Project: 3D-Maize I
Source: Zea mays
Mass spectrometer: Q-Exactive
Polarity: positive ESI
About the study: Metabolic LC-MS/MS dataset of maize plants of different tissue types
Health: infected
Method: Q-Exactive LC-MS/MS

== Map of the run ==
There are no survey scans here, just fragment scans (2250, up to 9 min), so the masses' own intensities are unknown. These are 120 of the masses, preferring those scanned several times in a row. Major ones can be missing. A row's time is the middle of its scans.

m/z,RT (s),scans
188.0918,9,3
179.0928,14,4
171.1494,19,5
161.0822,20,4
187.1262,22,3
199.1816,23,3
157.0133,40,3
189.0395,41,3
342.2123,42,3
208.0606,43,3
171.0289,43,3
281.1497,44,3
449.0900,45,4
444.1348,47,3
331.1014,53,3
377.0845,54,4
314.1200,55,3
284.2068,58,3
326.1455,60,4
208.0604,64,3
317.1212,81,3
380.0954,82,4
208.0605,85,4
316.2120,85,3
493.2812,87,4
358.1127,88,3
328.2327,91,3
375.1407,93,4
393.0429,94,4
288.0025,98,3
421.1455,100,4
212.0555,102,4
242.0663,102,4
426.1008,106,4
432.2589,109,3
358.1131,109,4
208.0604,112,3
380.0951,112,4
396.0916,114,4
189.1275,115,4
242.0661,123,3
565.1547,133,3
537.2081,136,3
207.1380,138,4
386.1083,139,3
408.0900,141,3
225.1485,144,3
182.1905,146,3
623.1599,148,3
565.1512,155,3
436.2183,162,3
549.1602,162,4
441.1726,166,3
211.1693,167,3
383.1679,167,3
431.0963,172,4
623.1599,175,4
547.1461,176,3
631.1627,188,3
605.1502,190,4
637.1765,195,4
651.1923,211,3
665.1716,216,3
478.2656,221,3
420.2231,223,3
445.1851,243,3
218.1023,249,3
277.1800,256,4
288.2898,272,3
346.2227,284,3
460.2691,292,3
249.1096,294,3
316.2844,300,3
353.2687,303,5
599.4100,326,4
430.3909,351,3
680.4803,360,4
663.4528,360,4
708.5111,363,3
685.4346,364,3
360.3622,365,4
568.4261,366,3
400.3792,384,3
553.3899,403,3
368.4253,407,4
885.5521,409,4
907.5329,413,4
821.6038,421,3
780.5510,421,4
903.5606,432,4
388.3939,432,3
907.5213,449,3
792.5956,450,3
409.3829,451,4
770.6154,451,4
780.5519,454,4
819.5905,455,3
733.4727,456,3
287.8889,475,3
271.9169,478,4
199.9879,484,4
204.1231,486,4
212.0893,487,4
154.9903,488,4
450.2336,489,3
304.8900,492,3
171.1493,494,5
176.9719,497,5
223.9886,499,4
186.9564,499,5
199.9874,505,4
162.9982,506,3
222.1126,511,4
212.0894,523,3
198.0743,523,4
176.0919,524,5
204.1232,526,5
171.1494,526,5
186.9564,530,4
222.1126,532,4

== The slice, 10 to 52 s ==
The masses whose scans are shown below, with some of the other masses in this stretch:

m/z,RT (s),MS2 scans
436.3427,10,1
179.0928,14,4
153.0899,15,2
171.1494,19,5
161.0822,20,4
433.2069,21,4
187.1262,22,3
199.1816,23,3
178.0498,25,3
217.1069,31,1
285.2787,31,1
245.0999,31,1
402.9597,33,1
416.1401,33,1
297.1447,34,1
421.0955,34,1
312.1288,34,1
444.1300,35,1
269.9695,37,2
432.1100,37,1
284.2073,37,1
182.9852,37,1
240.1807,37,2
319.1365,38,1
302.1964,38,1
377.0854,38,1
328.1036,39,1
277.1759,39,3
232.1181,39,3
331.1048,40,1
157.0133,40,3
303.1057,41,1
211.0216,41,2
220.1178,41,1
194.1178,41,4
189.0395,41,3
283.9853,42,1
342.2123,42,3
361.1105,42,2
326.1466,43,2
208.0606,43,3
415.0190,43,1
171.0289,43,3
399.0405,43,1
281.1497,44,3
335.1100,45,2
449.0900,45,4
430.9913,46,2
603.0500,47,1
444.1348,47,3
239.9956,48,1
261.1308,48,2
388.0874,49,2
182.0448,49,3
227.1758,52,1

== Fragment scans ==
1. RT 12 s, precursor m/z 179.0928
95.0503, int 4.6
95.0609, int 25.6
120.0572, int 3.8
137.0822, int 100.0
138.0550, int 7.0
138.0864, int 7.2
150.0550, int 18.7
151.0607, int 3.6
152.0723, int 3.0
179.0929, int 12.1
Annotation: Tentative composition C8H11N4O+.
Peak formulas, by exact mass: 179.0929 precursor; 137.0822 C6H9N4+ (C2H2O lost); 95.0609 C5H7N2+ (C3H4N2O lost); 95.0503 C6H7O+ (C2H4N4 lost)

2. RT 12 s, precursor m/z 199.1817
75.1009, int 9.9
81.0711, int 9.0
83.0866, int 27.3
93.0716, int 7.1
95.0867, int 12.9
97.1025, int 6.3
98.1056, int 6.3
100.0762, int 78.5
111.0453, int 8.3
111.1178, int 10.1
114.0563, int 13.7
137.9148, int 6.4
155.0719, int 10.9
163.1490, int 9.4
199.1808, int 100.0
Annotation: Tentative composition C11H23N2O+.
Peak formulas, by exact mass: 199.1808 precursor; 111.1178 C8H15+ (C3H8N2O lost); 100.0762 C5H10NO+ (C6H13N lost); 95.0867 C7H11+ (C4H12N2O lost); 83.0866 C6H11+ (C5H12N2O lost)

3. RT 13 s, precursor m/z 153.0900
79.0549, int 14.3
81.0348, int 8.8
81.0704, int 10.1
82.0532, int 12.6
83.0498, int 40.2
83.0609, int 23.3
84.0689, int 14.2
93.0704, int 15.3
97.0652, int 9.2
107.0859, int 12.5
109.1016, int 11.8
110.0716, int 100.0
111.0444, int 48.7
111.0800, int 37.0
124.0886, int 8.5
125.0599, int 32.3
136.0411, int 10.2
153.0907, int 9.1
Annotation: Neutral losses: C2H4 to 125.0599, C2H2O to 111.0800, C3H6 to 111.0444, CH2O2 to 107.0859. Small ions: 125.0599 C7H9O2+, 111.0444 C6H7O2+, 110.0716 C5H8N3+, 109.1016 C8H13+, 107.0859 C8H11+, 97.0652 C6H9O+, 93.0704 C7H9+, 83.0609 C4H7N2+, 83.0498 C5H7O+, 81.0704 C6H9+, 79.0549 C6H7+.

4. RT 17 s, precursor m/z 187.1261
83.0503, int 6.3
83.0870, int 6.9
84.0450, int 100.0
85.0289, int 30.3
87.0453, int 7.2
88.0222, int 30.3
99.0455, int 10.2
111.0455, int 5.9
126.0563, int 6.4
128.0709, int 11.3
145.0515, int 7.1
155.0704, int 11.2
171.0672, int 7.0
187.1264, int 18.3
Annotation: Tentative composition C9H19N2S+. This spectrum alone may not be enough to confirm it. Much of the strong signal is not assigned to this ion.

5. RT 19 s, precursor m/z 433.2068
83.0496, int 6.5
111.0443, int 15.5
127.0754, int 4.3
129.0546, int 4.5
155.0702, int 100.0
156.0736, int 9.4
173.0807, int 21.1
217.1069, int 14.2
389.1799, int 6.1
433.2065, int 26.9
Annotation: Tentatively 1,4,7,14,17,20-hexaoxacyclohexacosane-8,13,21,26-tetrone, O=C1CCCCC(=O)OCCOCCOC(=O)CCCCC(=O)OCCOCCO1 (C20H32O10, [M+H]+). Likely class: Carboxylic acids and derivatives.
Chance of each structure for C20H32O10 [M+H]+: 1,4,7,14,17,20-hexaoxacyclohexacosane-8,13,21,26-tetrone, O=C1CCCCC(=O)OCCOCCOC(=O)CCCCC(=O)OCCOCCO1, p=0.67; none of these, p=0.33
Peak formulas, by exact mass: 433.2065 precursor; 389.1799 C18H29O9+ (C2H4O lost); 217.1069 C10H17O5+; 173.0807 C8H13O4+; 155.0702 C8H11O3+; 129.0546 C6H9O3+; 127.0754 C7H11O2+; 111.0443 C6H7O2+; 83.0496 C5H7O+

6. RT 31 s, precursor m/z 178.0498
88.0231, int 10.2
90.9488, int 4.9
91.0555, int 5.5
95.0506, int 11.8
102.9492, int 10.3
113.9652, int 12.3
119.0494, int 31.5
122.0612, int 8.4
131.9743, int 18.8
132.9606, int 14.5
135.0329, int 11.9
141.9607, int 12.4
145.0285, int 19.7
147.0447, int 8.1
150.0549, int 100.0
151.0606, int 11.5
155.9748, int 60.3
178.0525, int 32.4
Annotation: Ion C9H8NO3+, likely [M+H]+ of C9H7NO3; structure open.

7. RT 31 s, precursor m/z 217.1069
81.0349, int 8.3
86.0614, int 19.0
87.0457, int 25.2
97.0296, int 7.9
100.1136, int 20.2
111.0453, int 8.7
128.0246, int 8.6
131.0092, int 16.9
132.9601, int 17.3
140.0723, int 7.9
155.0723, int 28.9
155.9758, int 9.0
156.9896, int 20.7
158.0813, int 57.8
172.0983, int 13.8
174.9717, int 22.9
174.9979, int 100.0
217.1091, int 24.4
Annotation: Tentative composition C9H14N4NaO+. A better scan would help confirm this. Much of the strong signal is not assigned to this ion.

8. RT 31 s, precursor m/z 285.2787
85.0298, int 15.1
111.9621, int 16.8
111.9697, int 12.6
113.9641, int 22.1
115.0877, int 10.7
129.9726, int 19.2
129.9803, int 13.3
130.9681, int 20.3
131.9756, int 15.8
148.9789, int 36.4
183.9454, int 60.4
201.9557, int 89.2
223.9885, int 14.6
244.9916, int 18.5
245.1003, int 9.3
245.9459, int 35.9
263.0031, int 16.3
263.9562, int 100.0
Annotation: The ion is C18H37O2+. A better scan would help confirm this. Much of the strong signal is not assigned to this ion.

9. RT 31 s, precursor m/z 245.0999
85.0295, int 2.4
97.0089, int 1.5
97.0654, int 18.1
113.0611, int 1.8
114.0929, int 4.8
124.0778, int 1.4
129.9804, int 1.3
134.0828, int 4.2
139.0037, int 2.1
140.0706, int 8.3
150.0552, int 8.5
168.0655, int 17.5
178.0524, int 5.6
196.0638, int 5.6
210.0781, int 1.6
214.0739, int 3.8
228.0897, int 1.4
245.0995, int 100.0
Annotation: Unassigned.

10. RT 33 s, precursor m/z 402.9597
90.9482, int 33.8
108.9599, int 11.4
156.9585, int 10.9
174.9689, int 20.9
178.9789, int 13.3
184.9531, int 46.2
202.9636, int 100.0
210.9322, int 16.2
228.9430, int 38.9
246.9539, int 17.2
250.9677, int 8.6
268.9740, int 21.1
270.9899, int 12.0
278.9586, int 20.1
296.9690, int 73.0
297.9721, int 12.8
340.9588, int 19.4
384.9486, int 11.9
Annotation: Reads as inorganic or metal-containing ion.

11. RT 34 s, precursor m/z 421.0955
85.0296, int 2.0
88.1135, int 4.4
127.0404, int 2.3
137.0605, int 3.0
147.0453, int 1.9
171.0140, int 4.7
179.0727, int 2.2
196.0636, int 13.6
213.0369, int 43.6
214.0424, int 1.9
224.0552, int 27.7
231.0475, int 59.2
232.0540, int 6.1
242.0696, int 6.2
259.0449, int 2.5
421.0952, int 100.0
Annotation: Ion C14H22NaO13+, likely [M+Na]+ of C14H22O13; structure open.
Chance of each structure for C14H22O13 [M+Na]+: Ammonium alginate, COC1OC(C(=O)O)C(OC2OC(C(=O)O)C(OC)C(O)C2O)C(O)C1O, p=0.26; COC(=O)C1OC(OC2OC(C(=O)OC)C(O)C(O)C2O)C(O)C(O)C1O, p=0.05; COC(=O)C1OC(OC2C(O)OC(C(=O)OC)C(O)C2O)C(O)C(O)C1O, p=0.03; COC1C(C(=O)O)OC(OC2C(C(=O)O)OC(O)C(O)C2OC)C(O)C1O, p=0.03; none of these, p=0.63
Peak formulas, by exact mass: 421.0952 precursor; 259.0449 C10H11O8+; 231.0475 C7H12NaO7+ (C7H10O6 lost); 213.0369 C7H10NaO6+; 137.0605 C8H9O2+

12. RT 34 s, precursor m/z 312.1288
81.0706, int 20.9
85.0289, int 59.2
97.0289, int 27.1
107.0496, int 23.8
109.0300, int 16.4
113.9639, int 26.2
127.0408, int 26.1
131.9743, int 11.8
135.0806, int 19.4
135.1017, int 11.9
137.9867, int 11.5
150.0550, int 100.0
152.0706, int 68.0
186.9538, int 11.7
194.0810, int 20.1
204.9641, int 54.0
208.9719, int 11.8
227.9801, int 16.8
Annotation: Small ions: 135.1017 C6H15O3+, 107.0496 C7H7O+, 97.0289 C5H5O2+, 85.0289 C4H5O2+, 81.0706 C6H9+.

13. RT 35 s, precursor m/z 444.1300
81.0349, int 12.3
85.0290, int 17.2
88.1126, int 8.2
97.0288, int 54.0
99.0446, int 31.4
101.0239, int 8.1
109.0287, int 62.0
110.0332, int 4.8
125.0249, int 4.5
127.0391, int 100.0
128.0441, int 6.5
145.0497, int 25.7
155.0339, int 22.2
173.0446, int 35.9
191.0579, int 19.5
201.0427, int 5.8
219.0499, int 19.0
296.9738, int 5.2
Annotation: Small ions: 109.0287 C6H5O2+, 101.0239 C4H5O3+, 99.0446 C5H7O2+, 97.0288 C5H5O2+, 88.1126 C5H14N+, 85.0290 C4H5O2+.

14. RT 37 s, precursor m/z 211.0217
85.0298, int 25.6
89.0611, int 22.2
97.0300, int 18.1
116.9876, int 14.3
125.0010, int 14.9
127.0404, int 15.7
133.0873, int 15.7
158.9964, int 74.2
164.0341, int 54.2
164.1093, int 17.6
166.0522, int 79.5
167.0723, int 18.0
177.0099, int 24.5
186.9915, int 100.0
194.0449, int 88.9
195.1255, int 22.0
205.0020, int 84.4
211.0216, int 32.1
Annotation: The ion is C7H8NaO6+. Another ion of the same compound would help confirm this. Much of the strong signal is not assigned to this ion.

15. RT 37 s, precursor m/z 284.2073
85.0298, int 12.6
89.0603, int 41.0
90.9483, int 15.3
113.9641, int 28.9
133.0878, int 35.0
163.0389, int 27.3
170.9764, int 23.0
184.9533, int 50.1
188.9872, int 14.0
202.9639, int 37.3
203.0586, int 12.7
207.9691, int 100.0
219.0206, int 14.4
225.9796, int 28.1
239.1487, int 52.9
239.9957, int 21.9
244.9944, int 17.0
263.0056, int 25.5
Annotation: Ion C12H30NO6+, likely [M+NH4]+ of C12H26O6; structure open. Much of the strong signal is not assigned to this ion.

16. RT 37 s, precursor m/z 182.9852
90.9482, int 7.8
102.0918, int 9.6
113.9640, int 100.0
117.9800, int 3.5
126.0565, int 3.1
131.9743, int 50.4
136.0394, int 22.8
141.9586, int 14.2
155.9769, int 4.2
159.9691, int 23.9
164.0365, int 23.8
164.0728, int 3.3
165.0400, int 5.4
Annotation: Reads as inorganic or metal-containing ion.

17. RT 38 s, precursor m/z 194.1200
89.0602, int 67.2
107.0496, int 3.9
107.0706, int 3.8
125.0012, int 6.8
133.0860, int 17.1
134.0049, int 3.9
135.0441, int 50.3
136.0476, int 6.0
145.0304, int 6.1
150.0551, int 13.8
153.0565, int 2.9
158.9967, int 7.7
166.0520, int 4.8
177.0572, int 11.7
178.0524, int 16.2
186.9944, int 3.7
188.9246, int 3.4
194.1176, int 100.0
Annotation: Ion C11H16NO2+, likely [M+H]+ of C11H15NO2; structure open.
Peak formulas, by exact mass: 194.1176 precursor; 150.0551 C8H8NO2+ (C3H8 lost); 135.0441 C8H7O2+ (C3H9N lost); 107.0496 C7H7O+ (C4H9NO lost)

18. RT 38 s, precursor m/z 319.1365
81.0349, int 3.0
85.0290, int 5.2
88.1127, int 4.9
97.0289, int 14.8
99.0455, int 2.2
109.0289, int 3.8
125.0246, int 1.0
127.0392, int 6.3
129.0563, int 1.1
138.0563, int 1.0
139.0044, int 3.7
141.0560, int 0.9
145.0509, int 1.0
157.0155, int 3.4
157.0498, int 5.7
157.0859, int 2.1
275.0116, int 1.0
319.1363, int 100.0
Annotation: Small ions: 127.0392 C6H7O3+, 109.0289 C6H5O2+, 97.0289 C5H5O2+, 88.1127 C5H14N+, 85.0290 C4H5O2+.

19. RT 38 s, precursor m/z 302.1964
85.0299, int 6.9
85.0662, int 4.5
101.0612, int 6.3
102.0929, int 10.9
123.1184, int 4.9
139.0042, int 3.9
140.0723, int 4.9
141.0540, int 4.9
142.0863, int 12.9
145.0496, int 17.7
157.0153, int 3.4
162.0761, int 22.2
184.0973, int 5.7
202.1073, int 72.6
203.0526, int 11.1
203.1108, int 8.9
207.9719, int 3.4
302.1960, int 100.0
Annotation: Tentative composition C15H28NO5+.
Chance of each structure for C15H27NO5 [M+H]+: CC1(C)CC(O)CC(C)(C)N1CCOC(=O)CCC(=O)O, p=0.10; CC1(C)CC(O)CC(C)(C)N1C(CCCC(=O)O)C(=O)O (in silico), p=0.04; none of these, p=0.86
Peak formulas, by exact mass: 302.1960 precursor; 202.1073 C9H16NO4+ (C6H12O lost); 184.0973 C9H14NO3+ (C6H14O2 lost); 162.0761 C6H12NO4+ (C9H16O lost); 145.0496 C6H9O4+ (C9H19NO lost); 142.0863 C7H12NO2+ (C8H16O3 lost); 141.0540 C7H9O3+ (C8H19NO2 lost)

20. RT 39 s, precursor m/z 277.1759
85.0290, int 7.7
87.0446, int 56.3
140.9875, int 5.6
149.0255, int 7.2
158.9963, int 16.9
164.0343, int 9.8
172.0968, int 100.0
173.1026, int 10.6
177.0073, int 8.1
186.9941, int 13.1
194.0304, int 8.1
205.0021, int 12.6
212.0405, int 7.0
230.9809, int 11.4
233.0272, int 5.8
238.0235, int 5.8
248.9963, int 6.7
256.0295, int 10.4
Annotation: Tentative composition C12H25N2O5+. A better scan would help confirm this.
Peak formulas, by exact mass: 172.0968 C8H14NO3+ (C4H11NO2 lost); 87.0446 C4H7O2+ (C8H18N2O3 lost); 85.0290 C4H5O2+ (C8H20N2O3 lost)

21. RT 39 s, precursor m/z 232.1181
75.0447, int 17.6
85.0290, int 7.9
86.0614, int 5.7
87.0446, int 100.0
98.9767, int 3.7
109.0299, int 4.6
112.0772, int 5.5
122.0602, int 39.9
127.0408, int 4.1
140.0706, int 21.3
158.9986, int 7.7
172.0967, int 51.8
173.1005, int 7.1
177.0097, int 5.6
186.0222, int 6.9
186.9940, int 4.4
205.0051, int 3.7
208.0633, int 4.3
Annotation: Tentative composition C10H18NO5+.
Chance of each structure for C10H17NO5 [M+H]+: 2-[acetyl(2-acetyloxyethyl)amino]ethyl acetate, CC(=O)OCCN(CCOC(C)=O)C(C)=O, p=0.20; none of these, p=0.80
Peak formulas, by exact mass: 172.0967 C8H14NO3+ (C2H4O2 lost); 140.0706 C7H10NO2+ (C3H8O3 lost); 122.0602 C7H8NO+; 87.0446 C4H7O2+ (C6H11NO3 lost); 85.0290 C4H5O2+ (C6H13NO3 lost); 75.0447 C3H7O2+ (C7H11NO3 lost)

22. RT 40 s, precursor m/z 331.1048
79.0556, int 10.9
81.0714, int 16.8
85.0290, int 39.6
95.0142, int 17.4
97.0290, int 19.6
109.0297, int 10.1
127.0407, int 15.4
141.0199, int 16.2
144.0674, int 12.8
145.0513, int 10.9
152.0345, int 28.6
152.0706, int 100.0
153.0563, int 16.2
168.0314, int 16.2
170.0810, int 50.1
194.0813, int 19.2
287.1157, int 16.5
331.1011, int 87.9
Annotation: Neutral losses: CO2 to 287.1157. Small ions: 145.0513 C7H5N4+, 97.0290 C5H5O2+, 85.0290 C4H5O2+.

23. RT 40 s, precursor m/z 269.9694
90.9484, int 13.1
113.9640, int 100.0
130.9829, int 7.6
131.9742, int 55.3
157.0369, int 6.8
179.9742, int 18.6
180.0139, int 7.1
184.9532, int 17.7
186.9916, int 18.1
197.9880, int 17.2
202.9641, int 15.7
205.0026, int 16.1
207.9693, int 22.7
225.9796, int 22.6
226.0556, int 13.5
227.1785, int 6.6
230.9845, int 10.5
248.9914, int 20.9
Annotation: Reads as inorganic or metal-containing ion.

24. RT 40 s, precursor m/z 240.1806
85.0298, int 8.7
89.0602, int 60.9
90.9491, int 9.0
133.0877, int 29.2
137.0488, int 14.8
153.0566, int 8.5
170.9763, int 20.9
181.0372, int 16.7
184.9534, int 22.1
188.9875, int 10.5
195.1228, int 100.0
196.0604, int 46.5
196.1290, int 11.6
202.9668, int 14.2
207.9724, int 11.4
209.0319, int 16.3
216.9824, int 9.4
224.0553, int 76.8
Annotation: Ion C10H26NO5+, likely [M+NH4]+ of C10H22O5; structure open. Much of the strong signal is not assigned to this ion.

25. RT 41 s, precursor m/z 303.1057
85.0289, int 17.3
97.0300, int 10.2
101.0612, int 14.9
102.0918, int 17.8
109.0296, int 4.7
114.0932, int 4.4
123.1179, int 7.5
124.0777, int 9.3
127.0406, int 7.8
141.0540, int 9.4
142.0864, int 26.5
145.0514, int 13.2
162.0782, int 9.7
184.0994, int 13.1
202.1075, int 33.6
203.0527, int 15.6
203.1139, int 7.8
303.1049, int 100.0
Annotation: Neutral losses: C6H10O5 to 141.0540. Small ions: 123.1179 C9H15+, 102.0918 C5H12NO+, 85.0289 C4H5O2+.

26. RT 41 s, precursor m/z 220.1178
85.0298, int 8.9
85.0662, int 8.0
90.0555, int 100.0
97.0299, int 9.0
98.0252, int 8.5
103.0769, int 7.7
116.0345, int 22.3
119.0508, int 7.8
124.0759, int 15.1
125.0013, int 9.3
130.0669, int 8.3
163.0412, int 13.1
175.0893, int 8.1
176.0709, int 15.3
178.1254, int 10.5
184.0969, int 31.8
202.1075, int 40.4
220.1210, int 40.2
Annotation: Tentatively pantothenic acid, CC(C)(CO)C(O)C(=O)NCCC(=O)O or a related isomer (C9H17NO5, [M+H]+). A better scan would help confirm this.
Chance of each structure for C9H17NO5 [M+H]+: pantothenic acid, CC(C)(CO)C(O)C(=O)NCCC(=O)O, p=0.23; none of these, p=0.77
Peak formulas, by exact mass: 220.1210 precursor; 202.1075 C9H16NO4+ (H2O lost); 184.0969 C9H14NO3+ (2 H2O lost); 124.0759 C7H10NO+; 116.0345 C4H6NO3+ (C5H12O2 lost); 90.0555 C3H8NO2+ (C6H10O3 lost)

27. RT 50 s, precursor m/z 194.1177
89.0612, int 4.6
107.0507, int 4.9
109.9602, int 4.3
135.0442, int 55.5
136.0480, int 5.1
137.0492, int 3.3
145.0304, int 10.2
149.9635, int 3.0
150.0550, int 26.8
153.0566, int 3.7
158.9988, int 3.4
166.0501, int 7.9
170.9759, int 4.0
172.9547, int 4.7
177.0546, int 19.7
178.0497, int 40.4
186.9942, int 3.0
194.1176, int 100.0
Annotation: Ion C11H16NO2+, likely [M+H]+ of C11H15NO2; structure open. A better scan would help confirm this.
Peak formulas, by exact mass: 194.1176 precursor; 150.0550 C8H8NO2+ (C3H8 lost); 135.0442 C8H7O2+ (C3H9N lost)

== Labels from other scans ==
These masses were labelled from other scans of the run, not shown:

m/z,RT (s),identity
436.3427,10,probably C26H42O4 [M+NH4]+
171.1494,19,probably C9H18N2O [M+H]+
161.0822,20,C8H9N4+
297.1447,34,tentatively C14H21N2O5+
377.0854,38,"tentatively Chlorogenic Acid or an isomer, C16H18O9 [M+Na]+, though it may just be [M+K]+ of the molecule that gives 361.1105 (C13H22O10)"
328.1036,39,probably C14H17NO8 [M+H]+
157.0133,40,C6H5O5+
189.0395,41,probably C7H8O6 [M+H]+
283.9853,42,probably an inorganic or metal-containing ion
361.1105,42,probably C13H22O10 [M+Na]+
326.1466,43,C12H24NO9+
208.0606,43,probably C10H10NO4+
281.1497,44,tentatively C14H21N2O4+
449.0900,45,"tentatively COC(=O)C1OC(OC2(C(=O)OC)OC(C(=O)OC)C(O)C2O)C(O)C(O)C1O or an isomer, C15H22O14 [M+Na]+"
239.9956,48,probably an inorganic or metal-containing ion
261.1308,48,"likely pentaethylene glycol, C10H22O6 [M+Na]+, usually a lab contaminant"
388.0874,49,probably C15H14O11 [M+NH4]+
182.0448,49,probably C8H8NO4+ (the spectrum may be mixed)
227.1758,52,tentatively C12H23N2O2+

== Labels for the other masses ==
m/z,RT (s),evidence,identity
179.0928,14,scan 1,tentatively C8H11N4O+
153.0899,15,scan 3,unknown
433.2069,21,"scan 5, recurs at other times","tentatively 1,4,7,14,17,20-hexaoxacyclohexacosane-8,13,21,26-tetrone, C20H32O10 [M+H]+, usually a lab contaminant (perhaps background, or a peak's tail)"
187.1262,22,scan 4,tentatively C9H19N2S+ (the spectrum may be mixed)
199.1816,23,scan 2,tentatively C11H23N2O+
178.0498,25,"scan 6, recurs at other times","probably C9H7NO3 [M+H]+ (perhaps background, or a peak's tail)"
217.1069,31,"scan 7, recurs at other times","tentatively C9H14N4NaO+ (the spectrum may be mixed) (perhaps background, or a peak's tail)"
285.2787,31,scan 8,probably C18H37O2+ (the spectrum may be mixed)
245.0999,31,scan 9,unknown
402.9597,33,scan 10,probably an inorganic or metal-containing ion
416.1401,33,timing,probably [M+NH4]+ of the molecule that gives 421.0955 (C14H22O13)
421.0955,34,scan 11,probably C14H22O13 [M+Na]+
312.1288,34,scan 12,unknown
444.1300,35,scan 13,unknown
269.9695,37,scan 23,probably an inorganic or metal-containing ion
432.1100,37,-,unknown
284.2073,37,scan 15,probably C12H26O6 [M+NH4]+ (the spectrum may be mixed)
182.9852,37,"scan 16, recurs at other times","probably an inorganic or metal-containing ion (perhaps background, or a peak's tail)"
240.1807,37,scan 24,probably C10H22O5 [M+NH4]+ (the spectrum may be mixed)
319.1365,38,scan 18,unknown
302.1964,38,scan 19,tentatively C15H28NO5+
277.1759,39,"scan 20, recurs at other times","tentatively C12H25N2O5+ (perhaps background, or a peak's tail)"
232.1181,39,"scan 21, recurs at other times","tentatively C10H18NO5+ (perhaps background, or a peak's tail)"
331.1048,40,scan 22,unknown
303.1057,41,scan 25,unknown
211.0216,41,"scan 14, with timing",probably [M+Na]+ of the molecule that gives 189.0395 (C7H8O6)
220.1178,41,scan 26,"tentatively pantothenic acid or an isomer, C9H17NO5 [M+H]+"
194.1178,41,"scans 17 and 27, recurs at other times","probably C11H15NO2 [M+H]+ (perhaps background, or a peak's tail)"
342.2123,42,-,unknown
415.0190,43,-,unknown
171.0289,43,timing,probably [M+H-H2O]+ of the molecule that gives 189.0395 (C7H8O6)
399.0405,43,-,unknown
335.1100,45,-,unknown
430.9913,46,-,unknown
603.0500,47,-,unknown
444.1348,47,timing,probably [M+NH4]+ of the molecule that gives 449.0900 (C15H22O14)

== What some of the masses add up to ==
- At 34 s, 2 masses probably come from one molecule, C14H22O13: 421.0955 [M+Na]+ and 416.1401 [M+NH4]+.
- At 41 s, 3 masses probably come from one molecule, C7H8O6: 189.0395 [M+H]+, 211.0216 [M+Na]+ and 171.0289 [M+H-H2O]+.
- At 45 s, 2 masses probably come from one molecule, tentatively COC(=O)C1OC(OC2(C(=O)OC)OC(C(=O)OC)C(O)C2O)C(O)C(O)C1O or an isomer (C15H22O14): 449.0900 [M+Na]+ and 444.1348 [M+NH4]+.